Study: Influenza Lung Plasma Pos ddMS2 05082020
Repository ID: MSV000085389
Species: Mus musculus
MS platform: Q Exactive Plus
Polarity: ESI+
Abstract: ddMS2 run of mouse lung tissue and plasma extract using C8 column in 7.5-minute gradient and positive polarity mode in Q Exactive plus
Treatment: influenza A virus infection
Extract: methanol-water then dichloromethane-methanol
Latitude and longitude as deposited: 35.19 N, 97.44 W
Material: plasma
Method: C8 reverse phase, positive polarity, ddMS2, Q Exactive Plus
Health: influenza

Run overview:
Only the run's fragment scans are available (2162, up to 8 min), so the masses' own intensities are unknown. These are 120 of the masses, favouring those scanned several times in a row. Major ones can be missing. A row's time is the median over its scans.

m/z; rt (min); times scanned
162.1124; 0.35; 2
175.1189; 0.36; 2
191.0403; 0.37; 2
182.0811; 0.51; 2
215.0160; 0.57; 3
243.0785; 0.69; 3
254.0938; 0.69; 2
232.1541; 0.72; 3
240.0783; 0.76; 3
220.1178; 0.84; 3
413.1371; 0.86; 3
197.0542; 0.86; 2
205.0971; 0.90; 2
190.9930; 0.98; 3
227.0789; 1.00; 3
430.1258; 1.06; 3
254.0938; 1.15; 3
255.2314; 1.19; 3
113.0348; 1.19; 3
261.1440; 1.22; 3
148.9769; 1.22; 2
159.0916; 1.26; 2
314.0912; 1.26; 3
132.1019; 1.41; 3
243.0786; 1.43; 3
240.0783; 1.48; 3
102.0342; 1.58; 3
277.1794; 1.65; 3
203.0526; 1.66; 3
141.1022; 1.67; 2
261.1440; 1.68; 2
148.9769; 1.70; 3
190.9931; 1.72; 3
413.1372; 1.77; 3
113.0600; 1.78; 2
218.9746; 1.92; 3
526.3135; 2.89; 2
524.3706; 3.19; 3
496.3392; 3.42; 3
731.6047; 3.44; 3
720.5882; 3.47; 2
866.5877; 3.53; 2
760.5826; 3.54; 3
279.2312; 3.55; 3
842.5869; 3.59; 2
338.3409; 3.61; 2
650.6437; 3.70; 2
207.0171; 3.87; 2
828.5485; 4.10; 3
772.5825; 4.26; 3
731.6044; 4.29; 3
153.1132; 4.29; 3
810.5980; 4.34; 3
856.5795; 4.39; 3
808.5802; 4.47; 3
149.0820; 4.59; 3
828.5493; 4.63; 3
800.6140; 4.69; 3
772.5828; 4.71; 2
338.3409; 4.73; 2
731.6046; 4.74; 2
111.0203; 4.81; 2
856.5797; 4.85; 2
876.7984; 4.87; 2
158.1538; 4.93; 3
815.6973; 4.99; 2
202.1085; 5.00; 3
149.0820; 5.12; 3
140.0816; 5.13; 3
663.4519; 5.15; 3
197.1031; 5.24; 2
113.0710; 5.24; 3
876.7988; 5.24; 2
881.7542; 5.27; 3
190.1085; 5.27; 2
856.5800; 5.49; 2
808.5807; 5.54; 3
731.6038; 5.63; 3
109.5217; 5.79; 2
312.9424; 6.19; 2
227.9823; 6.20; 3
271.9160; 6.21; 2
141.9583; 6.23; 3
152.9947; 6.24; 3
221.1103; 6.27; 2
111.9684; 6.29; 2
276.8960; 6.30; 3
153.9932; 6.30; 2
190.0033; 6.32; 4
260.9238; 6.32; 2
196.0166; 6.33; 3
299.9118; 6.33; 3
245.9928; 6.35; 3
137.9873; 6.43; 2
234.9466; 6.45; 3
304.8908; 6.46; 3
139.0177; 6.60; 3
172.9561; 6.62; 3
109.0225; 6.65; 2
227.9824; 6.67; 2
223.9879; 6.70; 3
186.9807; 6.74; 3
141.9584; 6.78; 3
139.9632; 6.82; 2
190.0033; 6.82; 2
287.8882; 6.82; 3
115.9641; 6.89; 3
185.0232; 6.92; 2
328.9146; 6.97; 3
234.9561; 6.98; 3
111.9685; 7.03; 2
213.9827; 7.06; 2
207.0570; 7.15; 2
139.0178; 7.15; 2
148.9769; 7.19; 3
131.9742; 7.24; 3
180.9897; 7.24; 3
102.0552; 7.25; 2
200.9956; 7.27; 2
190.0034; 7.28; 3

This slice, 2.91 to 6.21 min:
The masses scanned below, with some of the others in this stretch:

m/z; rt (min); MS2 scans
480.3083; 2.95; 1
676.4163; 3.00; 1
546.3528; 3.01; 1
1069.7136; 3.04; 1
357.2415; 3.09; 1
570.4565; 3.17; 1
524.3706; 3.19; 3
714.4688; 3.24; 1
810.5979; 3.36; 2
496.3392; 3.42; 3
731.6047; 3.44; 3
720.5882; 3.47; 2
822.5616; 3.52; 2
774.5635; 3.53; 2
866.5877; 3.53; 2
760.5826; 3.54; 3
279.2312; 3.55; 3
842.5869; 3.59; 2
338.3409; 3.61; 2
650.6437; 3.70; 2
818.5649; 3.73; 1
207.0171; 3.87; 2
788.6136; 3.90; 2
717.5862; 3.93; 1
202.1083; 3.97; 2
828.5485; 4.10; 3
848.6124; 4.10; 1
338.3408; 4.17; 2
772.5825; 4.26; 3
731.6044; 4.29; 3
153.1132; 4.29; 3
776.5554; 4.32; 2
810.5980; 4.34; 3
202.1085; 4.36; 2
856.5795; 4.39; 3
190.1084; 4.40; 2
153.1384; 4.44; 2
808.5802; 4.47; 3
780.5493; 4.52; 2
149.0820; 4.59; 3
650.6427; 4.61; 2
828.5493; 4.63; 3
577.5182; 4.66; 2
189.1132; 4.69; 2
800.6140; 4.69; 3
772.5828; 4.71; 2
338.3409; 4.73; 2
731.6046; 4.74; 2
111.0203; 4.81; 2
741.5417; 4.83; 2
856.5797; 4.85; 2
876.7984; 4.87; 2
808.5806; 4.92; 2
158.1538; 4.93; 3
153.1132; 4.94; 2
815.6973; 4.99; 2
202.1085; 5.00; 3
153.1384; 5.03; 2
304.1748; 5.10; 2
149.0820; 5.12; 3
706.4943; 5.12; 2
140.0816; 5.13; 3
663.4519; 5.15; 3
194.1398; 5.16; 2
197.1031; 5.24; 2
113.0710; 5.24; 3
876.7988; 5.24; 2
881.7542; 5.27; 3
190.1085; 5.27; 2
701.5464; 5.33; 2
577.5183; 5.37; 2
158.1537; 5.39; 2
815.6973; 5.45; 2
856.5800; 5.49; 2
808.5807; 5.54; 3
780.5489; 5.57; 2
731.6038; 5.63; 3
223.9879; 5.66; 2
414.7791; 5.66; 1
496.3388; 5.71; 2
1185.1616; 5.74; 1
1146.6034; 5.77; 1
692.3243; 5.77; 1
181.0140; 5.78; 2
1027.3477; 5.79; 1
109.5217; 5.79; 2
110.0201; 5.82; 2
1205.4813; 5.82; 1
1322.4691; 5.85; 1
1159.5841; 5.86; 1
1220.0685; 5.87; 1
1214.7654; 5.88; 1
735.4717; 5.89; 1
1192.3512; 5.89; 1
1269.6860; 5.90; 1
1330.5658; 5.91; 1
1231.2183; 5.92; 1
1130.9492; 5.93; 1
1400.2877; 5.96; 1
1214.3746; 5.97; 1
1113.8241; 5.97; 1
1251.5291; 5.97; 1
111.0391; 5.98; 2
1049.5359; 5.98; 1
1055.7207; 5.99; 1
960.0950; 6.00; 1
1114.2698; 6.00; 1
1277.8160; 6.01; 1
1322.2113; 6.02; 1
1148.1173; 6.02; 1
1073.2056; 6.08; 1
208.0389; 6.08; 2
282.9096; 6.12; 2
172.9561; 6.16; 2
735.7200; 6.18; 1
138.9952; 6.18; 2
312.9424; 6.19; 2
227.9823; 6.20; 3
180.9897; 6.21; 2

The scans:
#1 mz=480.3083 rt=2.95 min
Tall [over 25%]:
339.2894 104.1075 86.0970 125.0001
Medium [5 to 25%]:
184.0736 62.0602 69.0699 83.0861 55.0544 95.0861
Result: The ion is C23H47NO7P+. Confidence 1.00. Likely class: Glycerophospholipids.
Peaks: m/z 55.0544 C4H7+; m/z 62.0602 C2H8NO+; m/z 69.0699 C5H9+; m/z 83.0861 C6H11+; m/z 86.0970 C5H12N+; m/z 95.0861 C7H11+; m/z 104.1075 C5H14NO+; m/z 125.0001 C2H6O4P+; m/z 184.0736 C5H15NO4P+; m/z 339.2894 C21H39O3+

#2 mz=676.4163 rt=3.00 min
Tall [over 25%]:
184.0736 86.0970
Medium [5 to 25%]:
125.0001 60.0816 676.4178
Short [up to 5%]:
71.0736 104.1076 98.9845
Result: Tentatively the lipid PC 26:3;O2 (C34H62NO10P, [M+H]+). Confidence 0.67.
Peaks: m/z 60.0816 C3H10N+; m/z 86.0970 C5H12N+; m/z 125.0001 C2H6O4P+; m/z 184.0736 C5H15NO4P+; m/z 676.4178 C34H63NO10P+ precursor

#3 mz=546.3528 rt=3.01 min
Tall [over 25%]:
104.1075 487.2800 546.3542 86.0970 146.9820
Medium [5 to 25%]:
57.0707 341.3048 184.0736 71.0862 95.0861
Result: The ion is C26H54NNaO7P+. Confidence 1.00. Likely class: Glycerophospholipids.
Peaks: m/z 57.0707 C4H9+; m/z 71.0862 C5H11+; m/z 86.0970 C5H12N+; m/z 95.0861 C7H11+; m/z 104.1075 C5H14NO+; m/z 146.9820 C2H5NaO4P+; m/z 341.3048 C21H41O3+; m/z 487.2800 C23H45NaO7P+ loss of C3H9N; m/z 546.3542 C26H54NNaO7P+ precursor

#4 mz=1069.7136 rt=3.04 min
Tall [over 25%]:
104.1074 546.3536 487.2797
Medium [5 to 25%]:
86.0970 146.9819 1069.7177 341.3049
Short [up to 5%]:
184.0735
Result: The ion is C52H108N2NaO14P2+. Confidence 0.99. Likely class: Glycerophospholipids.
Peaks: m/z 86.0970 C5H12N+; m/z 104.1074 C5H14NO+; m/z 146.9819 C2H5NaO4P+; m/z 341.3049 C21H41O3+; m/z 1069.7177 C52H108N2NaO14P2+ precursor

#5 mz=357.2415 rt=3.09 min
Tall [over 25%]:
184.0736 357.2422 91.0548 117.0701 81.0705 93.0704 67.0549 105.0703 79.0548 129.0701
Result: Fragments with one fitting formula: 129.0701 C10H9+, 117.0701 C9H9+, 105.0703 C8H9+, 93.0704 C7H9+, 91.0548 C7H7+, 81.0705 C6H9+, 79.0548 C6H7+, 67.0549 C5H7+.

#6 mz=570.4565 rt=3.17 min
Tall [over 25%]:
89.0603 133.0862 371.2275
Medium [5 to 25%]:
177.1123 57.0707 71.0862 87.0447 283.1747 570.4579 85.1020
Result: Level 3: related to the [M+NH4]+ ion of Polidocanol, CCCCCCCCCCCCOCCOCCOCCOCCOCCOCCOCCOCCOCCO, with -CH2O (-30.0106 Da). Likely C29H60O9, observed as [M+NH4]+. Treat the relationship as a lead only.
Peaks: m/z 57.0707 C4H9+; m/z 71.0862 C5H11+; m/z 85.1020 C6H13+; m/z 87.0447 C4H7O2+; m/z 89.0603 C4H9O2+; m/z 133.0862 C6H13O3+; m/z 177.1123 C8H17O4+; m/z 570.4579 C29H64NO9+ precursor

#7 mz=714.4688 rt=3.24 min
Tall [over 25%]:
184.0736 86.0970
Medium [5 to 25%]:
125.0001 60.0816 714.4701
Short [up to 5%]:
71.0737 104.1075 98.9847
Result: The ion is C38H69NO9P+. Confidence 0.90. Likely class: Glycerophospholipids.
Peaks: m/z 60.0816 C3H10N+; m/z 86.0970 C5H12N+; m/z 125.0001 C2H6O4P+; m/z 184.0736 C5H15NO4P+; m/z 714.4701 C38H69NO9P+ precursor

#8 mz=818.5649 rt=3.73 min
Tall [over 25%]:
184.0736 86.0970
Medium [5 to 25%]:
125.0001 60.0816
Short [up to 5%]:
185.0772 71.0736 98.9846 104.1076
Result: The ion is C47H81NO8P+. Confidence 0.94. Likely class: Glycerophospholipids.
Peaks: m/z 60.0816 C3H10N+; m/z 86.0970 C5H12N+; m/z 125.0001 C2H6O4P+; m/z 184.0736 C5H15NO4P+

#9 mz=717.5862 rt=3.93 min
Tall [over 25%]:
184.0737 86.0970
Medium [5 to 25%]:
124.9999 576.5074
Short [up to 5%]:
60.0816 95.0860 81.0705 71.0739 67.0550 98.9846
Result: SM 35:1;O2, C40H81N2O6P, [M+H]+; sphingomyelin by its class-specific fragments. Only the total of carbons and double bonds is known.
Peaks: m/z 60.0816 C3H10N+; m/z 86.0970 C5H12N+; m/z 124.9999 C2H6O4P+; m/z 184.0737 C5H15NO4P+

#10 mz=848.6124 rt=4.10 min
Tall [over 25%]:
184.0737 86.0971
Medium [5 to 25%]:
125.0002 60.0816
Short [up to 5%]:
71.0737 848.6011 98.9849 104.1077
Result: The ion is C49H87NO8P+. Confidence 0.99. Likely class: Glycerophospholipids.
Peaks: m/z 60.0816 C3H10N+; m/z 86.0971 C5H12N+; m/z 125.0002 C2H6O4P+; m/z 184.0737 C5H15NO4P+

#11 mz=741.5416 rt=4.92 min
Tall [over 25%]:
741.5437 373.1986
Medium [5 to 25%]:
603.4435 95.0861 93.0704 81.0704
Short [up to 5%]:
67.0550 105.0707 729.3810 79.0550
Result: The ion is C42H78O8P+. This ion alone may not settle the call. Confidence 0.93.
Peaks: m/z 67.0550 C5H7+; m/z 79.0550 C6H7+; m/z 81.0704 C6H9+; m/z 93.0704 C7H9+; m/z 95.0861 C7H11+; m/z 105.0707 C8H9+; m/z 373.1986 C15H34O8P+; m/z 603.4435 C33H64O7P+; m/z 741.5437 C42H78O8P+ precursor

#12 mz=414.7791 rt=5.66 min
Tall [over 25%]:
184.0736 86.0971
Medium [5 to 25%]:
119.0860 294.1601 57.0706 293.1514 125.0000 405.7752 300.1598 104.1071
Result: Fragments with one fitting formula: 119.0860 C9H11+, 104.1071 C5H14NO+, 86.0971 C5H12N+, 57.0706 C4H9+.

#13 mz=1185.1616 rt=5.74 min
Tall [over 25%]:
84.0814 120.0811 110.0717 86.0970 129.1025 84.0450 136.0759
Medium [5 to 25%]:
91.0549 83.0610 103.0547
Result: Fragments with one fitting formula: 120.0811 C8H10N+, 110.0717 C5H8N3+, 103.0547 C8H7+, 91.0549 C7H7+, 86.0970 C5H12N+, 84.0814 C5H10N+, 84.0450 C4H6NO+, 83.0610 C4H7N2+.

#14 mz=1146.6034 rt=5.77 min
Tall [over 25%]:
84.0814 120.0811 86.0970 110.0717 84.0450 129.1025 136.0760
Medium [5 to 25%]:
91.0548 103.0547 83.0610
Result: Fragments with one fitting formula: 120.0811 C8H10N+, 110.0717 C5H8N3+, 103.0547 C8H7+, 91.0548 C7H7+, 86.0970 C5H12N+, 84.0814 C5H10N+, 84.0450 C4H6NO+, 83.0610 C4H7N2+.

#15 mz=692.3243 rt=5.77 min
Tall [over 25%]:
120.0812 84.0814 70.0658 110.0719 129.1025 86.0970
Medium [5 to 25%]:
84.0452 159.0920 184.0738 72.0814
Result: Fragments with one fitting formula: 159.0920 C10H11N2+, 120.0812 C8H10N+, 110.0719 C5H8N3+, 86.0970 C5H12N+, 84.0814 C5H10N+, 84.0452 C4H6NO+, 72.0814 C4H10N+, 70.0658 C4H8N+.

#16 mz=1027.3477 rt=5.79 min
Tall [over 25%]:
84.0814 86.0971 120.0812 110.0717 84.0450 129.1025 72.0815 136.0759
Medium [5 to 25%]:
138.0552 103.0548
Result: Fragments with one fitting formula: 120.0812 C8H10N+, 110.0717 C5H8N3+, 103.0548 C8H7+, 86.0971 C5H12N+, 84.0814 C5H10N+, 84.0450 C4H6NO+, 72.0815 C4H10N+.

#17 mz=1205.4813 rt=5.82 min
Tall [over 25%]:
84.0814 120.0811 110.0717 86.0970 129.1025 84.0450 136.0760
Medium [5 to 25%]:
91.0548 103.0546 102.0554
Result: Fragments with one fitting formula: 120.0811 C8H10N+, 110.0717 C5H8N3+, 103.0546 C8H7+, 102.0554 C4H8NO2+, 91.0548 C7H7+, 86.0970 C5H12N+, 84.0814 C5H10N+, 84.0450 C4H6NO+.

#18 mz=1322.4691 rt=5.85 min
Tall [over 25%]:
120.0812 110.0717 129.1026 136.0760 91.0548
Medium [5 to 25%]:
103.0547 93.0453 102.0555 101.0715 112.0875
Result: Fragments with one fitting formula: 120.0812 C8H10N+, 112.0875 C5H10N3+, 110.0717 C5H8N3+, 103.0547 C8H7+, 102.0555 C4H8NO2+, 101.0715 C4H9N2O+, 93.0453 C5H5N2+, 91.0548 C7H7+.

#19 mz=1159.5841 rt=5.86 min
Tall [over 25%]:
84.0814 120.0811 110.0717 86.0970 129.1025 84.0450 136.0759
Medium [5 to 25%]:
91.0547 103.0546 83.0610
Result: Fragments with one fitting formula: 120.0811 C8H10N+, 110.0717 C5H8N3+, 103.0546 C8H7+, 91.0547 C7H7+, 86.0970 C5H12N+, 84.0814 C5H10N+, 84.0450 C4H6NO+, 83.0610 C4H7N2+.

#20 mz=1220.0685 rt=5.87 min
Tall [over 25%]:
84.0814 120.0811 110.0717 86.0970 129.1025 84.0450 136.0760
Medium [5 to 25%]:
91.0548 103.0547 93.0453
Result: Fragments with one fitting formula: 120.0811 C8H10N+, 110.0717 C5H8N3+, 103.0547 C8H7+, 93.0453 C5H5N2+, 91.0548 C7H7+, 86.0970 C5H12N+, 84.0814 C5H10N+, 84.0450 C4H6NO+.

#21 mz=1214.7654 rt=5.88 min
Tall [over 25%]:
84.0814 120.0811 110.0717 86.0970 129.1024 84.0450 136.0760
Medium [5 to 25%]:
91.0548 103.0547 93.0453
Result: Fragments with one fitting formula: 120.0811 C8H10N+, 110.0717 C5H8N3+, 103.0547 C8H7+, 93.0453 C5H5N2+, 91.0548 C7H7+, 86.0970 C5H12N+, 84.0814 C5H10N+, 84.0450 C4H6NO+.

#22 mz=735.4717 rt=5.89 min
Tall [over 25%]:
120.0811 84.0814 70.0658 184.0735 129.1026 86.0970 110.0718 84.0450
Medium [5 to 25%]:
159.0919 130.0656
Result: Fragments with one fitting formula: 159.0919 C10H11N2+, 130.0656 C9H8N+, 120.0811 C8H10N+, 110.0718 C5H8N3+, 86.0970 C5H12N+, 84.0814 C5H10N+, 84.0450 C4H6NO+, 70.0658 C4H8N+.

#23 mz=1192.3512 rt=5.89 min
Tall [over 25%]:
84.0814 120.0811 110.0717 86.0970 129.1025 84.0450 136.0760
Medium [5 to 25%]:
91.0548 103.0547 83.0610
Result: Fragments with one fitting formula: 120.0811 C8H10N+, 110.0717 C5H8N3+, 103.0547 C8H7+, 91.0548 C7H7+, 86.0970 C5H12N+, 84.0814 C5H10N+, 84.0450 C4H6NO+, 83.0610 C4H7N2+.

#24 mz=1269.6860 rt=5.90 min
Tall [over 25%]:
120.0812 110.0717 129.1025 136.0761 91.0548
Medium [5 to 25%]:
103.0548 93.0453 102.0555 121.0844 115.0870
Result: Fragments with one fitting formula: 120.0812 C8H10N+, 115.0870 C5H11N2O+, 110.0717 C5H8N3+, 103.0548 C8H7+, 102.0555 C4H8NO2+, 93.0453 C5H5N2+, 91.0548 C7H7+.

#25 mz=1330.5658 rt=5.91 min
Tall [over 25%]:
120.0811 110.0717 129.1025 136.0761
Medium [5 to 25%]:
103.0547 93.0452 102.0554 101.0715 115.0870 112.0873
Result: Fragments with one fitting formula: 120.0811 C8H10N+, 115.0870 C5H11N2O+, 112.0873 C5H10N3+, 110.0717 C5H8N3+, 103.0547 C8H7+, 102.0554 C4H8NO2+, 101.0715 C4H9N2O+, 93.0452 C5H5N2+.

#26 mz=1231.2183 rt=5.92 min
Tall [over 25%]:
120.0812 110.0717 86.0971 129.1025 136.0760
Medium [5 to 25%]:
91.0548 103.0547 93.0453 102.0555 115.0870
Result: Fragments with one fitting formula: 120.0812 C8H10N+, 115.0870 C5H11N2O+, 110.0717 C5H8N3+, 103.0547 C8H7+, 102.0555 C4H8NO2+, 93.0453 C5H5N2+, 91.0548 C7H7+, 86.0971 C5H12N+.

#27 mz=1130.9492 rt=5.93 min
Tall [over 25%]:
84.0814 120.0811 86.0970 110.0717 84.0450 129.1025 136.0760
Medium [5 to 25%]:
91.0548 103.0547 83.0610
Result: Fragments with one fitting formula: 120.0811 C8H10N+, 110.0717 C5H8N3+, 103.0547 C8H7+, 91.0548 C7H7+, 86.0970 C5H12N+, 84.0814 C5H10N+, 84.0450 C4H6NO+, 83.0610 C4H7N2+.

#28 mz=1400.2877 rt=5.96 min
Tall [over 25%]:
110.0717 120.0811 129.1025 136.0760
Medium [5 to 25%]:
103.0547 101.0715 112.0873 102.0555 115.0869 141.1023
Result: Fragments with one fitting formula: 120.0811 C8H10N+, 115.0869 C5H11N2O+, 112.0873 C5H10N3+, 110.0717 C5H8N3+, 103.0547 C8H7+, 102.0555 C4H8NO2+, 101.0715 C4H9N2O+.

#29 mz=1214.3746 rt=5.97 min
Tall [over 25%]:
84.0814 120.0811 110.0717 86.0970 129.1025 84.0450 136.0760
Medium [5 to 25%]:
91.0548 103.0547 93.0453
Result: Fragments with one fitting formula: 120.0811 C8H10N+, 110.0717 C5H8N3+, 103.0547 C8H7+, 93.0453 C5H5N2+, 91.0548 C7H7+, 86.0970 C5H12N+, 84.0814 C5H10N+, 84.0450 C4H6NO+.

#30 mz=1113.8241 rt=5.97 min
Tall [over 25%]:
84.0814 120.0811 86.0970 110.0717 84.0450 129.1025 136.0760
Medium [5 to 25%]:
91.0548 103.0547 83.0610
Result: Fragments with one fitting formula: 120.0811 C8H10N+, 110.0717 C5H8N3+, 103.0547 C8H7+, 91.0548 C7H7+, 86.0970 C5H12N+, 84.0814 C5H10N+, 84.0450 C4H6NO+, 83.0610 C4H7N2+.

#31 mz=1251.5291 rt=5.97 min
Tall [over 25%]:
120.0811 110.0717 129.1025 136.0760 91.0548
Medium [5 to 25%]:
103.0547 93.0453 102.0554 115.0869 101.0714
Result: Fragments with one fitting formula: 120.0811 C8H10N+, 115.0869 C5H11N2O+, 110.0717 C5H8N3+, 103.0547 C8H7+, 102.0554 C4H8NO2+, 101.0714 C4H9N2O+, 93.0453 C5H5N2+, 91.0548 C7H7+.

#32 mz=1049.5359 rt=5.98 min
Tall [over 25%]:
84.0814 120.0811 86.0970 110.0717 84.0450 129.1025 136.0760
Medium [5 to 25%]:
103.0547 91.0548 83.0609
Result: Fragments with one fitting formula: 120.0811 C8H10N+, 110.0717 C5H8N3+, 103.0547 C8H7+, 91.0548 C7H7+, 86.0970 C5H12N+, 84.0814 C5H10N+, 84.0450 C4H6NO+, 83.0609 C4H7N2+.

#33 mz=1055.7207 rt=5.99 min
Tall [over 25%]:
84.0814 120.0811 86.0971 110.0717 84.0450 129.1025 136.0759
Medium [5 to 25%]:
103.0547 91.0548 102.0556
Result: Fragments with one fitting formula: 120.0811 C8H10N+, 110.0717 C5H8N3+, 103.0547 C8H7+, 102.0556 C4H8NO2+, 91.0548 C7H7+, 86.0971 C5H12N+, 84.0814 C5H10N+, 84.0450 C4H6NO+.

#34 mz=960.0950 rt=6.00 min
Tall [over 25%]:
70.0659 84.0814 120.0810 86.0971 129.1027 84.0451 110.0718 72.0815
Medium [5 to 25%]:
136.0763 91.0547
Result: Fragments with one fitting formula: 136.0763 C8H10NO+, 129.1027 C6H13N2O+, 120.0810 C8H10N+, 110.0718 C5H8N3+, 91.0547 C7H7+, 86.0971 C5H12N+, 84.0814 C5H10N+, 84.0451 C4H6NO+, 72.0815 C4H10N+, 70.0659 C4H8N+.

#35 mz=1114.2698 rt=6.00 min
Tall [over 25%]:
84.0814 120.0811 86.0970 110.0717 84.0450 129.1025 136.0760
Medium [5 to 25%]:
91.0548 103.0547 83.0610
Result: Fragments with one fitting formula: 120.0811 C8H10N+, 110.0717 C5H8N3+, 103.0547 C8H7+, 91.0548 C7H7+, 86.0970 C5H12N+, 84.0814 C5H10N+, 84.0450 C4H6NO+, 83.0610 C4H7N2+.

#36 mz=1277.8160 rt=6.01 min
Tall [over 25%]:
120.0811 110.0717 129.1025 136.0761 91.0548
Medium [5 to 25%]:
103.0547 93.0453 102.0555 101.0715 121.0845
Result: Fragments with one fitting formula: 120.0811 C8H10N+, 110.0717 C5H8N3+, 103.0547 C8H7+, 102.0555 C4H8NO2+, 101.0715 C4H9N2O+, 93.0453 C5H5N2+, 91.0548 C7H7+.

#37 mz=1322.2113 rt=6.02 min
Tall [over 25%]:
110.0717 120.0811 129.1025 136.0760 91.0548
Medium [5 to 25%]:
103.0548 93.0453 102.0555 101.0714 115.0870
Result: Fragments with one fitting formula: 120.0811 C8H10N+, 115.0870 C5H11N2O+, 110.0717 C5H8N3+, 103.0548 C8H7+, 102.0555 C4H8NO2+, 101.0714 C4H9N2O+, 93.0453 C5H5N2+, 91.0548 C7H7+.

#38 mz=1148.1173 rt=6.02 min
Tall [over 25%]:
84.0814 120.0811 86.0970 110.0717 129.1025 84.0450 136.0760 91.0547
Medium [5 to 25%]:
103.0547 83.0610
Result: Fragments with one fitting formula: 120.0811 C8H10N+, 110.0717 C5H8N3+, 103.0547 C8H7+, 91.0547 C7H7+, 86.0970 C5H12N+, 84.0814 C5H10N+, 84.0450 C4H6NO+, 83.0610 C4H7N2+.

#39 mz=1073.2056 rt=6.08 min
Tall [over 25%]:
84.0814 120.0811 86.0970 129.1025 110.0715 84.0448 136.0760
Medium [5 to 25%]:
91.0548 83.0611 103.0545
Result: Fragments with one fitting formula: 120.0811 C8H10N+, 110.0715 C5H8N3+, 103.0545 C8H7+, 91.0548 C7H7+, 86.0970 C5H12N+, 84.0814 C5H10N+, 84.0448 C4H6NO+, 83.0611 C4H7N2+.

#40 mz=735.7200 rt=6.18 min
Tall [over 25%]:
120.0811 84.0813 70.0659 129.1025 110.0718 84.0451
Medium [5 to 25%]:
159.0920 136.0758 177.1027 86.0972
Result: Fragments with one fitting formula: 159.0920 C10H11N2+, 120.0811 C8H10N+, 110.0718 C5H8N3+, 86.0972 C5H12N+, 84.0813 C5H10N+, 84.0451 C4H6NO+, 70.0659 C4H8N+.

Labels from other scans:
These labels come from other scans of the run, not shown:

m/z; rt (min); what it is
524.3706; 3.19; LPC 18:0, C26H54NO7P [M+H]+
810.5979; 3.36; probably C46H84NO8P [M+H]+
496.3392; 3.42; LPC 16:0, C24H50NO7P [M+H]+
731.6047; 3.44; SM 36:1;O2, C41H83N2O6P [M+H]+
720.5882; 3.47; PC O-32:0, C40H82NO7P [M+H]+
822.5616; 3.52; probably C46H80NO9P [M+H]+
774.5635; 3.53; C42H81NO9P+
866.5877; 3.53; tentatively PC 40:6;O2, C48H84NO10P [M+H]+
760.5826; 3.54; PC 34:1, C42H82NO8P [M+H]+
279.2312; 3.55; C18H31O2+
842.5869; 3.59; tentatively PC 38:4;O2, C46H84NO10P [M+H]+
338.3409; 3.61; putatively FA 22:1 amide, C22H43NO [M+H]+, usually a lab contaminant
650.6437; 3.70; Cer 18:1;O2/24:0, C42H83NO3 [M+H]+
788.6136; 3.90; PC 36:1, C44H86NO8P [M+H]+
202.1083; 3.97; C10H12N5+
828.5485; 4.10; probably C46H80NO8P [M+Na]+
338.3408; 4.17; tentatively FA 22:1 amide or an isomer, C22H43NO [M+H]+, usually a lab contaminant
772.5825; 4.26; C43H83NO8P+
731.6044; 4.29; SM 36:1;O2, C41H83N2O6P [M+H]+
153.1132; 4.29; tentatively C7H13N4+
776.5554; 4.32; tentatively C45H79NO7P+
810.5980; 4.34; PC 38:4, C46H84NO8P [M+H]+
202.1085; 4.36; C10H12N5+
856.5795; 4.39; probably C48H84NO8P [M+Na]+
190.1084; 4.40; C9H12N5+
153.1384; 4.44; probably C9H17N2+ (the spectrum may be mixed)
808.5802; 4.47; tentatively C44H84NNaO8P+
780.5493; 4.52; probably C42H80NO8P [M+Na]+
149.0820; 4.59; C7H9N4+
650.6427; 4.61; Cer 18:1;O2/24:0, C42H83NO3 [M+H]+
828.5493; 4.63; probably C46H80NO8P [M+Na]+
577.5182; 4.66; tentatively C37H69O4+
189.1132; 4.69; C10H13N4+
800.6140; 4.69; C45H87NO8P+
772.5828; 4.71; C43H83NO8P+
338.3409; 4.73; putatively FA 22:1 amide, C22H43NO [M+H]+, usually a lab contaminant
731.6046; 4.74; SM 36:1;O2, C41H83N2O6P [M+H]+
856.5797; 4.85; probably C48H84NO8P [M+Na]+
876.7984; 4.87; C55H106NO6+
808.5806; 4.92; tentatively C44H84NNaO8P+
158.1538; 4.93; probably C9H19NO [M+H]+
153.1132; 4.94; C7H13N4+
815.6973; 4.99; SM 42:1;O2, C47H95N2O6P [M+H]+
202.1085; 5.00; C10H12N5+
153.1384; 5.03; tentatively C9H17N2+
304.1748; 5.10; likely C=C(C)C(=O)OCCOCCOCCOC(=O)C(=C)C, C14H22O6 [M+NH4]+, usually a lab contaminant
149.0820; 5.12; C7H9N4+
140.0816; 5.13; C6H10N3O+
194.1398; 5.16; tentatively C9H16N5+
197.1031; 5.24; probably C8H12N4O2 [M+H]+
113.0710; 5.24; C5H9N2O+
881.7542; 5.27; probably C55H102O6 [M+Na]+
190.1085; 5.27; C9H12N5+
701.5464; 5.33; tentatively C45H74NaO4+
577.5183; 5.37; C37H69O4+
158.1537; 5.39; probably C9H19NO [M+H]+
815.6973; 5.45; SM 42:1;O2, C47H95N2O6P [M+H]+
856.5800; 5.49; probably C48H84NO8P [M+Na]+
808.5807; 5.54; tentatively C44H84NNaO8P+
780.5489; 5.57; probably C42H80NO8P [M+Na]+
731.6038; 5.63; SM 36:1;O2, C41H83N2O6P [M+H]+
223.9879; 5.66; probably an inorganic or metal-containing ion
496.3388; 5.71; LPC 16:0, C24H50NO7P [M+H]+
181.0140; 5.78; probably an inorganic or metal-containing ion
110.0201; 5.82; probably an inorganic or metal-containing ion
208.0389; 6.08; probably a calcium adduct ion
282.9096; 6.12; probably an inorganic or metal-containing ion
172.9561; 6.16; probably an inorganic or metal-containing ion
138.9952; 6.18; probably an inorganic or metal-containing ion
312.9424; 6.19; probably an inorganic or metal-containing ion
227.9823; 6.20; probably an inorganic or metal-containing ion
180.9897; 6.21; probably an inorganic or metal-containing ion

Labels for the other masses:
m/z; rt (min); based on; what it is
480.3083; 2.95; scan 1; C23H47NO7P+
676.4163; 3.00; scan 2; tentatively PC 26:3;O2, C34H62NO10P [M+H]+
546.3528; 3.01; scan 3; C26H54NNaO7P+
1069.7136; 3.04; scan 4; C52H108N2NaO14P2+
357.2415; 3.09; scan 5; unknown
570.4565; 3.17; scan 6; probably C29H60O9 [M+NH4]+
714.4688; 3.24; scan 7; C38H69NO9P+
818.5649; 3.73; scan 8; C47H81NO8P+
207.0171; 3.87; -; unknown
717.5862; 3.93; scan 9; SM 35:1;O2, C40H81N2O6P [M+H]+
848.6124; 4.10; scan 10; C49H87NO8P+
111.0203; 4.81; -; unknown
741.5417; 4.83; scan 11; probably C42H78O8P+
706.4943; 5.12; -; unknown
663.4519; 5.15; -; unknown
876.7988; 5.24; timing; probably [M+NH4]+ of the molecule that gives 881.7542 (C55H102O6)
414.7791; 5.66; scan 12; unknown
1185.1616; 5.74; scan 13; unknown
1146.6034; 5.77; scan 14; unknown
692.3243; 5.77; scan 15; unknown
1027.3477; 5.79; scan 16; unknown
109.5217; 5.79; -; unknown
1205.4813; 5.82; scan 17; unknown
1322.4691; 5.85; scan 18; unknown
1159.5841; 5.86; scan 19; unknown
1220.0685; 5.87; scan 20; unknown
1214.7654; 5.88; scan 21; unknown
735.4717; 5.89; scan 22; unknown
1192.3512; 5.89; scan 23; unknown
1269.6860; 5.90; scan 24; unknown
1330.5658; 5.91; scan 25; unknown
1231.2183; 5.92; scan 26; unknown
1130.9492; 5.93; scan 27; unknown
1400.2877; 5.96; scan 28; unknown
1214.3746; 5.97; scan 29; unknown
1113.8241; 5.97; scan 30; unknown
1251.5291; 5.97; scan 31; unknown
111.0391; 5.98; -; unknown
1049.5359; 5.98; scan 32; unknown
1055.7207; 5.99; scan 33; unknown
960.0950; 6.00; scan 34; unknown
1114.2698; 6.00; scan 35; unknown
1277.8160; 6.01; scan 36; unknown
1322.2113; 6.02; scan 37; unknown
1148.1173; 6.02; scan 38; unknown
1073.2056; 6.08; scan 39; unknown
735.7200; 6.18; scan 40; unknown

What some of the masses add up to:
- At 5.27 min, 2 masses probably come from one molecule, C55H102O6: 881.7542 [M+Na]+ and 876.7988 [M+NH4]+.